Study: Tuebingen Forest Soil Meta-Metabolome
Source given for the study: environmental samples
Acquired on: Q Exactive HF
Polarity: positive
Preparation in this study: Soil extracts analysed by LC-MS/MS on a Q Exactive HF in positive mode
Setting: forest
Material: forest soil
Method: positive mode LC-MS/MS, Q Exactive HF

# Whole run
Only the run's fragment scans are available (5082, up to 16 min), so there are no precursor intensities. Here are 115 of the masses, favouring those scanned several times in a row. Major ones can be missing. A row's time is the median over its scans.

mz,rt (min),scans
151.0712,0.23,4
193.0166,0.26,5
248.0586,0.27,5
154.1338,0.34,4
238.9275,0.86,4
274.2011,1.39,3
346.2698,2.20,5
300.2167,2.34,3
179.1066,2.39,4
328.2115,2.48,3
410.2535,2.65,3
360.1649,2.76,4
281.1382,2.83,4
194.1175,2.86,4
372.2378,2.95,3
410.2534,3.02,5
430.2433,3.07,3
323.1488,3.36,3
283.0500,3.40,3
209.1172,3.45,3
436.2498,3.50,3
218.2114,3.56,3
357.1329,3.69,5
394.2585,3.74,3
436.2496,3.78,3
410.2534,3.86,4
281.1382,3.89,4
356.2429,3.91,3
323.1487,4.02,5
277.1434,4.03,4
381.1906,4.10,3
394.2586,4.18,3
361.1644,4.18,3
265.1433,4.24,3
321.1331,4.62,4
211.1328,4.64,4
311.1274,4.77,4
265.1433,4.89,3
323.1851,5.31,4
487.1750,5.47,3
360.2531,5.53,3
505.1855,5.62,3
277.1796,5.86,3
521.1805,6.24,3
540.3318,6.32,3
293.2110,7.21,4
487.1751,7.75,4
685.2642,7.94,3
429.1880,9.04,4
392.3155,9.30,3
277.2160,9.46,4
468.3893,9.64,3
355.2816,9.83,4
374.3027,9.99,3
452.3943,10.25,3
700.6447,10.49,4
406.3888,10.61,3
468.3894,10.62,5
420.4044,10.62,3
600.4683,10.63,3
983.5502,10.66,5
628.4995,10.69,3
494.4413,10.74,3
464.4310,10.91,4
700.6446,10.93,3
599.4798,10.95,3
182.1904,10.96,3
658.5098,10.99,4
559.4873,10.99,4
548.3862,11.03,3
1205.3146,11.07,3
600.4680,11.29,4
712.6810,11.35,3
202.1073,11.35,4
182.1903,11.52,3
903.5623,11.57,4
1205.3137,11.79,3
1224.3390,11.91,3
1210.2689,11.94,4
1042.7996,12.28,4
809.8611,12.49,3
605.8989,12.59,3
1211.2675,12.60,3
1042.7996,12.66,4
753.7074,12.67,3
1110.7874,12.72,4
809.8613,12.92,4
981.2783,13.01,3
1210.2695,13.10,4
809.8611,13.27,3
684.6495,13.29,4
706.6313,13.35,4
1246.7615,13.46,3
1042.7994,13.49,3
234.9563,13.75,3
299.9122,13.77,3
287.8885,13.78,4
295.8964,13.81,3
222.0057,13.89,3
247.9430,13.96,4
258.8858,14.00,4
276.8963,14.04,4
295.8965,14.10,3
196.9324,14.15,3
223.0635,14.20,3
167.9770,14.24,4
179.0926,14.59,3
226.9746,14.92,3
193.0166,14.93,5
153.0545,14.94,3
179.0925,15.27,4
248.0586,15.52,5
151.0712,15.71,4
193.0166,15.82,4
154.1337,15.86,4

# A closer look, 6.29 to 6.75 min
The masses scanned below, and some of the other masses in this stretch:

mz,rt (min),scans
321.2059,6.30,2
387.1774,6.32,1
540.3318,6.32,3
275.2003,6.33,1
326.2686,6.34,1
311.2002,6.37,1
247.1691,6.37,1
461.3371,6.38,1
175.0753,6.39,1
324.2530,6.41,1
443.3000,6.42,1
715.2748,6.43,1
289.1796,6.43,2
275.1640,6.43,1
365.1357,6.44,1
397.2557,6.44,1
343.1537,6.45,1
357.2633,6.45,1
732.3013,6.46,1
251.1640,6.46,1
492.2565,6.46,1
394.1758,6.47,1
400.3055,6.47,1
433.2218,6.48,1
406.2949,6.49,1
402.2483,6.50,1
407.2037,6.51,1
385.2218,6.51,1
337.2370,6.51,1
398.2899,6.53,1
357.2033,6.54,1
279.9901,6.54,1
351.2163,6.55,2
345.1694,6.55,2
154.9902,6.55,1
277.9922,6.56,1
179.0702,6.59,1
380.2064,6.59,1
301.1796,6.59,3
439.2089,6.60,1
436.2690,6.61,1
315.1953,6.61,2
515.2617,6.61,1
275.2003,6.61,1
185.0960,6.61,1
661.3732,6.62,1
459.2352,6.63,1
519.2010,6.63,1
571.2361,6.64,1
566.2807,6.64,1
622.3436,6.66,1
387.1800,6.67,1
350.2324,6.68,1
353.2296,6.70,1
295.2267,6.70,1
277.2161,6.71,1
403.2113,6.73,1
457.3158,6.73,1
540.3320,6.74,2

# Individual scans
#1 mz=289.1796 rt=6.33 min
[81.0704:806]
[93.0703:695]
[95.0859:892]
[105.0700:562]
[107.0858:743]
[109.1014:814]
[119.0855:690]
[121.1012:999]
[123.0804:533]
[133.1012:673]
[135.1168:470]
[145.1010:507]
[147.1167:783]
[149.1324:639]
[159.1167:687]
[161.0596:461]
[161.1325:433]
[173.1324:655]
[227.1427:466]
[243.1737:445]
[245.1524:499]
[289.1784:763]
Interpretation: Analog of 7-ethenyl-1,4a,7-trimethyl-6-oxo-2,3,4,8,8a,9,10,10a-octahydrophenanthrene-1-carboxylic acid (C=CC1(C)CC2CCC3C(C)(C(=O)O)CCCC3(C)C2=CC1=O); mass difference -28.0313, -C2H4. Likely C18H24O3, observed as [M+H]+. Treat the relationship as a lead only.
Annotated peaks:
- 289.1784 = C18H25O3+ (precursor)
- 173.1324 = C13H17+
- 161.1325 = C12H17+
- 149.1324 = C11H17+
- 135.1168 = C10H15+
- 123.0804 = C8H11O+
- 119.0855 = C9H11+
- 109.1014 = C8H13+
- 107.0858 = C8H11+
- 105.0700 = C8H9+
- 95.0859 = C7H11+
- 93.0703 = C7H9+
- 81.0704 = C6H9+

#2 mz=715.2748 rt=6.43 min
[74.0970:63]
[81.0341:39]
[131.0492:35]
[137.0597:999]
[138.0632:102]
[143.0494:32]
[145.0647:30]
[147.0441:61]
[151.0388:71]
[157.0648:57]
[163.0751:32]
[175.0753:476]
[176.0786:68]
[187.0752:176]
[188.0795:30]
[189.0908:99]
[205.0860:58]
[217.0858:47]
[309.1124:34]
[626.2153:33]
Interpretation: C40H43O12+; most likely C40H42O12 as [M+H]+. No structure assigned.
Annotated peaks:
- 217.0858 = C13H13O3+
- 205.0860 = C12H13O3+
- 189.0908 = C12H13O2+
- 187.0752 = C12H11O2+
- 175.0753 = C11H11O2+
- 157.0648 = C11H9O+
- 151.0388 = C8H7O3+
- 147.0441 = C9H7O2+
- 137.0597 = C8H9O2+
Candidates for C40H42O12 [M+H]+, with the chance of each:
- COc1cc(C2OCC3C(c4cc(OC)c(O)c(-c5cc(C6OCC7C(c8ccc(O)c(OC)c8)OCC67)cc(OC)c5O)c4)OCC23)ccc1O (0.43)
- not listed (0.57)

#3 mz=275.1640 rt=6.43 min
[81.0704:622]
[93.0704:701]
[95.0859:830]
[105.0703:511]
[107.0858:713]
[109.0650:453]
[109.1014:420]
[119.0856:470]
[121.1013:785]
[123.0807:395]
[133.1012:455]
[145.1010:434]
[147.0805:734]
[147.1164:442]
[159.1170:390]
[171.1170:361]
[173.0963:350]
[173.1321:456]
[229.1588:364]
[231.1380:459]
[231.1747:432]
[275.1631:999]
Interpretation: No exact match. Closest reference: 7-ethenyl-1,4a,7-trimethyl-6-oxo-2,3,4,8,8a,9,10,10a-octahydrophenanthrene-1-carboxylic acid, C=CC1(C)CC2CCC3C(C)(C(=O)O)CCCC3(C)C2=CC1=O ([M+H]+ 317.2111), shifted by -42.0470 (-C3H6). That gives C17H22O3 ([M+H]+). The formula is firmer than the structure.
Annotated peaks:
- 275.1631 = C17H23O3+ (precursor)
- 229.1588 = C16H21O+ (loss of CH2O2)
- 173.1321 = C13H17+
- 173.0963 = C12H13O+
- 171.1170 = C13H15+
- 123.0807 = C8H11O+
- 119.0856 = C9H11+
- 109.1014 = C8H13+
- 107.0858 = C8H11+
- 105.0703 = C8H9+
- 95.0859 = C7H11+
- 93.0704 = C7H9+
- 81.0704 = C6H9+

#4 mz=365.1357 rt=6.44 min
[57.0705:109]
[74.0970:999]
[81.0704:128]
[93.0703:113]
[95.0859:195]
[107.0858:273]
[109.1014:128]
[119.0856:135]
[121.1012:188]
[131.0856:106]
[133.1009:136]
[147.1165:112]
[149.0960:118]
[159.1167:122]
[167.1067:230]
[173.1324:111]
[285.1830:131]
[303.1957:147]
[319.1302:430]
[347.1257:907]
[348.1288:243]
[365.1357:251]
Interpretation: C20H22NaO5+; most likely C20H22O5 as [M+Na]+. No structure assigned. This ion alone may not settle the call.
Annotated peaks:
- 365.1357 = C20H22NaO5+ (precursor)
- 347.1257 = C20H20NaO4+ (loss of H2O)
- 319.1302 = C19H20NaO3+ (loss of CH2O2)
- 173.1324 = C13H17+
- 167.1067 = C10H15O2+
- 119.0856 = C9H11+
- 109.1014 = C8H13+
- 107.0858 = C8H11+
- 95.0859 = C7H11+
- 93.0703 = C7H9+
- 81.0704 = C6H9+
- 57.0705 = C4H9+

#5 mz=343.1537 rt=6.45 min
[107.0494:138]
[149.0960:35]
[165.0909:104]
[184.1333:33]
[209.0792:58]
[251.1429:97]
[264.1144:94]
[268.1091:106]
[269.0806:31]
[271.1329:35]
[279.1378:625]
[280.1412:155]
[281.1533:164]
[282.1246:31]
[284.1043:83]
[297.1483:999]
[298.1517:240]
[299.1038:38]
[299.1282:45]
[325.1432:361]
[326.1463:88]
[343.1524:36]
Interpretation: Comes out with scan 4, and the two masses fit one molecule, C20H22O5, as [M+Na]+ there and [M+H]+ here. That would make the ion C20H23O5+.
Annotated peaks:
- 343.1524 = C20H23O5+ (precursor)
- 325.1432 = C20H21O4+ (loss of H2O)
- 299.1282 = C18H19O4+ (loss of C2H4O)
- 297.1483 = C19H21O3+ (loss of CH2O2)
- 281.1533 = C19H21O2+ (loss of CH2O3)
- 279.1378 = C19H19O2+ (loss of CH2O2 + H2O)
- 268.1091 = C17H16O3+•
- 251.1429 = C18H19O+ (loss of C2H4O4)
- 165.0909 = C10H13O2+
- 107.0494 = C7H7O+

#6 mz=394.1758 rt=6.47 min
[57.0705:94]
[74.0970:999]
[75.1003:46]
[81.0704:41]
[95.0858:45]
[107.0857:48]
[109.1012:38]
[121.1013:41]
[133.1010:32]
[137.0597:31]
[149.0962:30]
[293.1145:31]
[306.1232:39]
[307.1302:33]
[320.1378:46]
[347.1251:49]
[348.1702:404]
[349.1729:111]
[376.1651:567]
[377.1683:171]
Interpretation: C22H24N3O4+; most likely C22H23N3O4 as [M+H]+. No structure assigned.
Annotated peaks:
- 376.1651 = C22H22N3O3+ (loss of H2O)
- 348.1702 = C21H22N3O2+ (loss of CH2O2)
- 107.0857 = C8H11+
- 95.0858 = C7H11+
- 81.0704 = C6H9+
- 74.0970 = C4H12N+
- 57.0705 = C4H9+

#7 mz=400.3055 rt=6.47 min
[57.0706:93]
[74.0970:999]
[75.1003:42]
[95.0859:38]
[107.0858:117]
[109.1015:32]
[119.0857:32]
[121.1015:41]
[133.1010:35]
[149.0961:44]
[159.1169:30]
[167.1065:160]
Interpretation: Ion formula probably C22H42NO5+.
Annotated peaks:
- 167.1065 = C10H15O2+
- 107.0858 = C8H11+
- 57.0706 = C4H9+

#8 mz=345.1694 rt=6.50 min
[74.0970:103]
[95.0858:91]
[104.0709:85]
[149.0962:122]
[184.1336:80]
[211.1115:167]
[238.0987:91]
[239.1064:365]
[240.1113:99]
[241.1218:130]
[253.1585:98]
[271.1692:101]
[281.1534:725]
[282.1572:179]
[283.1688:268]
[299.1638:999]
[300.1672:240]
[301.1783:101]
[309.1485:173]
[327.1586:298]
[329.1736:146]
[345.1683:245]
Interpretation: C20H25O5+; most likely C20H24O5 as [M+H]+. No structure assigned.
Annotated peaks:
- 345.1683 = C20H25O5+ (precursor)
- 309.1485 = C20H21O3+ (loss of 2 H2O)
- 299.1638 = C19H23O3+ (loss of CH2O2)
- 283.1688 = C19H23O2+ (loss of CH2O3)
- 281.1534 = C19H21O2+ (loss of CH2O2 + H2O)
- 271.1692 = C18H23O2+ (loss of C2H2O3)
- 253.1585 = C18H21O+ (loss of C2H4O4)
- 241.1218 = C16H17O2+
- 239.1064 = C16H15O2+
- 211.1115 = C15H15O+
- 95.0858 = C7H11+

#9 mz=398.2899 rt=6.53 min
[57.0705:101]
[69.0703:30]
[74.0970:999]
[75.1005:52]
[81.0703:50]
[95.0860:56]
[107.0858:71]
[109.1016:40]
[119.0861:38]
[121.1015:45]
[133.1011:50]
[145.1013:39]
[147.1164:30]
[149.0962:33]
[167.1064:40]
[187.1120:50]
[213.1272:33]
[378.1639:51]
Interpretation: Ion formula probably C22H40NO5+.
Annotated peaks:
- 187.1120 = C13H15O+
- 109.1016 = C8H13+
- 107.0858 = C8H11+
- 95.0860 = C7H11+
- 81.0703 = C6H9+
- 57.0705 = C4H9+

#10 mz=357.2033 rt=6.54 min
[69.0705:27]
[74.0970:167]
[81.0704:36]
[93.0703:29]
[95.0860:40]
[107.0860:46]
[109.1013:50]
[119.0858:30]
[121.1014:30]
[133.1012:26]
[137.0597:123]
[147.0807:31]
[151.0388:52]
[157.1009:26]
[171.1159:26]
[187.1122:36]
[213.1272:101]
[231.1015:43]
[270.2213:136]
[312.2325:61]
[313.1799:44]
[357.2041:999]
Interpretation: C20H30NaO4+; most likely C20H30O4 as [M+Na]+. No structure assigned.
Annotated peaks:
- 357.2041 = C20H30NaO4+ (precursor)
- 231.1015 = C14H15O3+
- 213.1272 = C15H17O+
- 187.1122 = C13H15O+
- 157.1009 = C12H13+
- 151.0388 = C8H7O3+
- 137.0597 = C8H9O2+
- 119.0858 = C9H11+
- 109.1013 = C8H13+
- 107.0860 = C8H11+
- 95.0860 = C7H11+
- 93.0703 = C7H9+
- 81.0704 = C6H9+
- 69.0705 = C5H9+

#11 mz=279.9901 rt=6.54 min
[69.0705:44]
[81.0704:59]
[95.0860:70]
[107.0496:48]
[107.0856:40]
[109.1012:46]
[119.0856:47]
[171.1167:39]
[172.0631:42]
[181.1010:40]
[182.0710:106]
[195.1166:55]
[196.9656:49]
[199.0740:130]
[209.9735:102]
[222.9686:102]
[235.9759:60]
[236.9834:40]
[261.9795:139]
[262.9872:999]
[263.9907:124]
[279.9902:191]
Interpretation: Precursor loses H2O to 261.9795.

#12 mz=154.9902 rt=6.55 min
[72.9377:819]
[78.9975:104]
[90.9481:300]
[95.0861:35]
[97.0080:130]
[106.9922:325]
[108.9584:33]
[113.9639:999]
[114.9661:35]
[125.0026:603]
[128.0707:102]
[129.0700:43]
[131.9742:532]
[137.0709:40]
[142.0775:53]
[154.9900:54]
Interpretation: Probably not a sample metabolite as such: iron adduct ion, FeC4H7N2O+.

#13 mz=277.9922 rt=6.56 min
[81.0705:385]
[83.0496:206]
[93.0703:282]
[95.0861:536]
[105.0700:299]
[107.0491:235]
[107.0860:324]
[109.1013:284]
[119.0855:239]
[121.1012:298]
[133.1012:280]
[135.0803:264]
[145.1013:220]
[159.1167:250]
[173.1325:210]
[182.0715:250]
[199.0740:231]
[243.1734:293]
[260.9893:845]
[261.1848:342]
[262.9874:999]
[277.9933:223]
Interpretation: The ion is C11H9BrN3O+. A better scan would help confirm this. Much of the strong signal is not assigned to this ion.

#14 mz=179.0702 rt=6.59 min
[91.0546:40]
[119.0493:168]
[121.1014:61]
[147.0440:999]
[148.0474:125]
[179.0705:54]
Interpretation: C10H11O3+; most likely C10H10O3 as [M+H]+. No structure assigned.
Annotated peaks:
- 179.0705 = C10H11O3+ (precursor)
- 147.0440 = C9H7O2+ (loss of CH4O)
- 119.0493 = C8H7O+ (loss of C2H4O2)

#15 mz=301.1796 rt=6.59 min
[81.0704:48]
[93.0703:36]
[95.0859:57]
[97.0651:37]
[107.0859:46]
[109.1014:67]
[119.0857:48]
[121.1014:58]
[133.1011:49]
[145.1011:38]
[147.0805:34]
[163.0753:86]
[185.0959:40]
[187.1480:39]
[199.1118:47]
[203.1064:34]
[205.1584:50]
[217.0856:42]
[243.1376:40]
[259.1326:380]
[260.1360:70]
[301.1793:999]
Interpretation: The ion is C19H25O3+.
Annotated peaks:
- 301.1793 = C19H25O3+ (precursor)
- 259.1326 = C16H19O3+ (loss of C3H6)
- 243.1376 = C16H19O2+ (loss of C3H6O)
- 217.0856 = C13H13O3+ (loss of C6H12)
- 205.1584 = C14H21O+ (loss of C5H4O2)
- 203.1064 = C13H15O2+ (loss of C6H10O)
- 199.1118 = C14H15O+
- 187.1480 = C14H19+
- 185.0959 = C13H13O+
- 163.0753 = C10H11O2+
- 119.0857 = C9H11+
- 109.1014 = C8H13+
- 107.0859 = C8H11+
- 97.0651 = C6H9O+
- 95.0859 = C7H11+
- 93.0703 = C7H9+
- 81.0704 = C6H9+

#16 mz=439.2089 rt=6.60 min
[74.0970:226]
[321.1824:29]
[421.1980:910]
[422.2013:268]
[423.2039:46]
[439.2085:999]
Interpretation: C24H32NaO6+; most likely C24H32O6 as [M+Na]+. No structure assigned.

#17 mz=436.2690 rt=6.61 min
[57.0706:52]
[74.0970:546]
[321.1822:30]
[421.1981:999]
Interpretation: The ion is C24H38NO6+. A better scan would help confirm this. Much of the strong signal is not assigned to this ion.

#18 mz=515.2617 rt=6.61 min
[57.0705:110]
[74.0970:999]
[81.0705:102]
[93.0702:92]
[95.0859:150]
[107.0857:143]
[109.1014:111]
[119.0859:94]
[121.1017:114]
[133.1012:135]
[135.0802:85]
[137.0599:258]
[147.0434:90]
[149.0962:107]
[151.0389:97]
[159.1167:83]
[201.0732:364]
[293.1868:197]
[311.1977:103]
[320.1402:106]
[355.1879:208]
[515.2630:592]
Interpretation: Low-mass fragments fit 151.0389 C8H7O3+, 137.0599 C8H9O2+, 135.0802 C9H11O+, 119.0859 C9H11+, 109.1014 C8H13+, 107.0857 C8H11+, 95.0859 C7H11+, 93.0702 C7H9+, 74.0970 C4H12N+.

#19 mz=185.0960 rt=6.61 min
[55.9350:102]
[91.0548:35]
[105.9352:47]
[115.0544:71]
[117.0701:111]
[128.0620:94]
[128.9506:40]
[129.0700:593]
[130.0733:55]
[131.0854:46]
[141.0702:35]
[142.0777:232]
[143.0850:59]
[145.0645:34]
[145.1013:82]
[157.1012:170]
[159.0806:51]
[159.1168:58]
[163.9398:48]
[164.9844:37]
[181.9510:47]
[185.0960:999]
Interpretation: The ion is C13H13O+.
Annotated peaks:
- 185.0960 = C13H13O+ (precursor)
- 159.0806 = C11H11O+ (loss of C2H2)
- 157.1012 = C12H13+ (loss of CO)
- 145.0645 = C10H9O+ (loss of C3H4)
- 143.0850 = C11H11+ (loss of C2H2O)
- 142.0777 = C11H10+•
- 141.0702 = C11H9+ (loss of C2H4O)
- 129.0700 = C10H9+ (loss of C3H4O)
- 128.0620 = C10H8+•
- 117.0701 = C9H9+ (loss of C4H4O)
- 115.0544 = C9H7+ (loss of C4H6O)
- 91.0548 = C7H7+ (loss of C6H6O)

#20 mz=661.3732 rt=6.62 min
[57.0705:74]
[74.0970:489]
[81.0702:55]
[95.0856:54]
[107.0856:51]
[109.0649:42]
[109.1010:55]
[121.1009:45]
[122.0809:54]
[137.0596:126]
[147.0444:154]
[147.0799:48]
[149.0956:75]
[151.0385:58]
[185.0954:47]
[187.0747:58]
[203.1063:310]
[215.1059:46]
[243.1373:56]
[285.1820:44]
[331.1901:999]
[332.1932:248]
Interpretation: Ion formula probably C40H53O8+.
Annotated peaks:
- 331.1901 = C20H27O4+
- 203.1063 = C13H15O2+
- 187.0747 = C12H11O2+
- 185.0954 = C13H13O+
- 151.0385 = C8H7O3+
- 147.0444 = C9H7O2+
- 137.0596 = C8H9O2+
- 109.1010 = C8H13+
- 109.0649 = C7H9O+
- 107.0856 = C8H11+
- 95.0856 = C7H11+
- 81.0702 = C6H9+
- 57.0705 = C4H9+

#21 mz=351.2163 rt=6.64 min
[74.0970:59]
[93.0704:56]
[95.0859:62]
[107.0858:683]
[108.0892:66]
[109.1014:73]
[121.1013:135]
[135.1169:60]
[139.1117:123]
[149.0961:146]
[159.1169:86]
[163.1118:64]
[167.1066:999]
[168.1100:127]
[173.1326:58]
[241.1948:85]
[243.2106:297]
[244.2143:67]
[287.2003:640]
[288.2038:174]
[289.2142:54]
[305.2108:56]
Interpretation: C20H31O5+; most likely C20H30O5 as [M+H]+. No structure assigned.
Annotated peaks:
- 305.2108 = C19H29O3+ (loss of CH2O2)
- 287.2003 = C19H27O2+ (loss of CH2O2 + H2O)
- 243.2106 = C18H27+
- 241.1948 = C18H25+
- 173.1326 = C13H17+
- 167.1066 = C10H15O2+
- 163.1118 = C11H15O+
- 139.1117 = C9H15O+
- 135.1169 = C10H15+
- 109.1014 = C8H13+
- 107.0858 = C8H11+
- 95.0859 = C7H11+
- 93.0704 = C7H9+

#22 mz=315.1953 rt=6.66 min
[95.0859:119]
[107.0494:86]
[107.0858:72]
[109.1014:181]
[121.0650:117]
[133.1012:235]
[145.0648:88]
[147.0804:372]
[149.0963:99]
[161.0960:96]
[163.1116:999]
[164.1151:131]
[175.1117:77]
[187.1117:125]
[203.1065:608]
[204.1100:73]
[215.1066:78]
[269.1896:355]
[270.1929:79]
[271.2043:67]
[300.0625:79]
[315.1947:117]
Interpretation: The ion is C20H27O3+.
Annotated peaks:
- 315.1947 = C20H27O3+ (precursor)
- 269.1896 = C19H25O+ (loss of CH2O2)
- 215.1066 = C14H15O2+
- 203.1065 = C13H15O2+
- 187.1117 = C13H15O+
- 175.1117 = C12H15O+
- 163.1116 = C11H15O+
- 161.0960 = C11H13O+
- 145.0648 = C10H9O+
- 121.0650 = C8H9O+
- 109.1014 = C8H13+
- 107.0858 = C8H11+
- 107.0494 = C7H7O+
- 95.0859 = C7H11+

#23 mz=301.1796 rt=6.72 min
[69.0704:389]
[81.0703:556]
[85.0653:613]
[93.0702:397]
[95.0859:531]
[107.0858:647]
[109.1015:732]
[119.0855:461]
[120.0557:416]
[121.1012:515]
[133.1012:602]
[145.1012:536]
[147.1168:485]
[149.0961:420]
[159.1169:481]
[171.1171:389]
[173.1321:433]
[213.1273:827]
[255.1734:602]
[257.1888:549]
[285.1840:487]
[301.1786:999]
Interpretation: The ion is C19H25O3+.
Annotated peaks:
- 301.1786 = C19H25O3+ (precursor)
- 213.1273 = C15H17O+ (loss of C4H8O2)
- 173.1321 = C13H17+
- 171.1171 = C13H15+
- 119.0855 = C9H11+
- 109.1015 = C8H13+
- 107.0858 = C8H11+
- 95.0859 = C7H11+
- 93.0702 = C7H9+
- 85.0653 = C5H9O+
- 81.0703 = C6H9+
- 69.0704 = C5H9+

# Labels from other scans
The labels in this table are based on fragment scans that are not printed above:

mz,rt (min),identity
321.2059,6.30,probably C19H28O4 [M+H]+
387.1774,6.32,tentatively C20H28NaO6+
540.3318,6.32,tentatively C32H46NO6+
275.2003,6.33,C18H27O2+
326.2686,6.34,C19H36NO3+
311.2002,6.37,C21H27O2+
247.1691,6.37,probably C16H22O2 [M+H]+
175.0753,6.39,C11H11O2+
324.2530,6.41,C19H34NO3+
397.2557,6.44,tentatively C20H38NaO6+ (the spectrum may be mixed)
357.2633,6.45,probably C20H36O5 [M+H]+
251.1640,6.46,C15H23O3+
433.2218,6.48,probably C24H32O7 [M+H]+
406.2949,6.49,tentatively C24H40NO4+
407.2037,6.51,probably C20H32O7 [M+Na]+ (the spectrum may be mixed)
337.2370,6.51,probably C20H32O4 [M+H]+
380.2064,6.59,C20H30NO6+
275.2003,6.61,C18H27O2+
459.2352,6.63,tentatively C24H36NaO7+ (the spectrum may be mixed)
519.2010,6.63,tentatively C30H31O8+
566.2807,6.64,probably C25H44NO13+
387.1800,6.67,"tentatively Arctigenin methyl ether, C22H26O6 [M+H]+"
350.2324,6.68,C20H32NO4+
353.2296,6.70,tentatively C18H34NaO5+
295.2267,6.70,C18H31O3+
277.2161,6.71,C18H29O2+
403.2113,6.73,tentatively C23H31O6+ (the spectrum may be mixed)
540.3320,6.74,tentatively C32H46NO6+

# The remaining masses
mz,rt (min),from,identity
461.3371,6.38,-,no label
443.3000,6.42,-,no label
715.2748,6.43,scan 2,probably C40H42O12 [M+H]+
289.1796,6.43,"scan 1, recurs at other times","probably C18H24O3 [M+H]+ (perhaps background, or a peak's tail)"
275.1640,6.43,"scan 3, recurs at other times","probably C17H22O3 [M+H]+ (perhaps background, or a peak's tail)"
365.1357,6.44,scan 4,probably C20H22O5 [M+Na]+
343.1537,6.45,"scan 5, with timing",probably [M+H]+ of the molecule that gives 365.1357 (C20H22O5)
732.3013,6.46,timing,probably [M+NH4]+ of the molecule that gives 715.2748 (C40H42O12)
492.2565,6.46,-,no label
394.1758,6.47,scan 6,probably C22H23N3O4 [M+H]+
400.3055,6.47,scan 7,tentatively C22H42NO5+
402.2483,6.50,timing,probably [M+NH4]+ of the molecule that gives 407.2037 (C20H32O7)
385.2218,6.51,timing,probably [M+H]+ of the molecule that gives 407.2037 (C20H32O7)
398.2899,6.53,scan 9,tentatively C22H40NO5+
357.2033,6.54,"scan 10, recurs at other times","probably C20H30O4 [M+Na]+ (perhaps background, or a peak's tail)"
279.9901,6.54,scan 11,no label
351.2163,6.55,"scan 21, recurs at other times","probably C20H30O5 [M+H]+ (perhaps background, or a peak's tail)"
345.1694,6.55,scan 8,probably C20H24O5 [M+H]+
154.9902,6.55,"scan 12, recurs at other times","probably an iron adduct ion (perhaps background, or a peak's tail)"
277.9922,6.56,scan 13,probably C11H9BrN3O+ (the spectrum may be mixed)
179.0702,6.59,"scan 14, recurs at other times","probably C10H10O3 [M+H]+ (perhaps background, or a peak's tail)"
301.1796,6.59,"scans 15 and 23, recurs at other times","C19H25O3+ (perhaps background, or a peak's tail)"
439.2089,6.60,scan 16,probably C24H32O6 [M+Na]+
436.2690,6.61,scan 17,probably C24H38NO6+ (the spectrum may be mixed)
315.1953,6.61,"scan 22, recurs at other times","C20H27O3+ (perhaps background, or a peak's tail)"
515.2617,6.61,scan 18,no label
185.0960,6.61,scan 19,C13H13O+
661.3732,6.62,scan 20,tentatively C40H53O8+
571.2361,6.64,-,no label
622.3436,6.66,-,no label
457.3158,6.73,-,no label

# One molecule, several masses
- At 6.43 min, 2 masses probably come from one molecule, C40H42O12: 715.2748 [M+H]+ and 732.3013 [M+NH4]+.
- At 6.44 min, 2 masses probably come from one molecule, C20H22O5: 365.1357 [M+Na]+ and 343.1537 [M+H]+.
- At 6.51 min, 3 masses probably come from one molecule, C20H32O7: 407.2037 [M+Na]+, 385.2218 [M+H]+ and 402.2483 [M+NH4]+.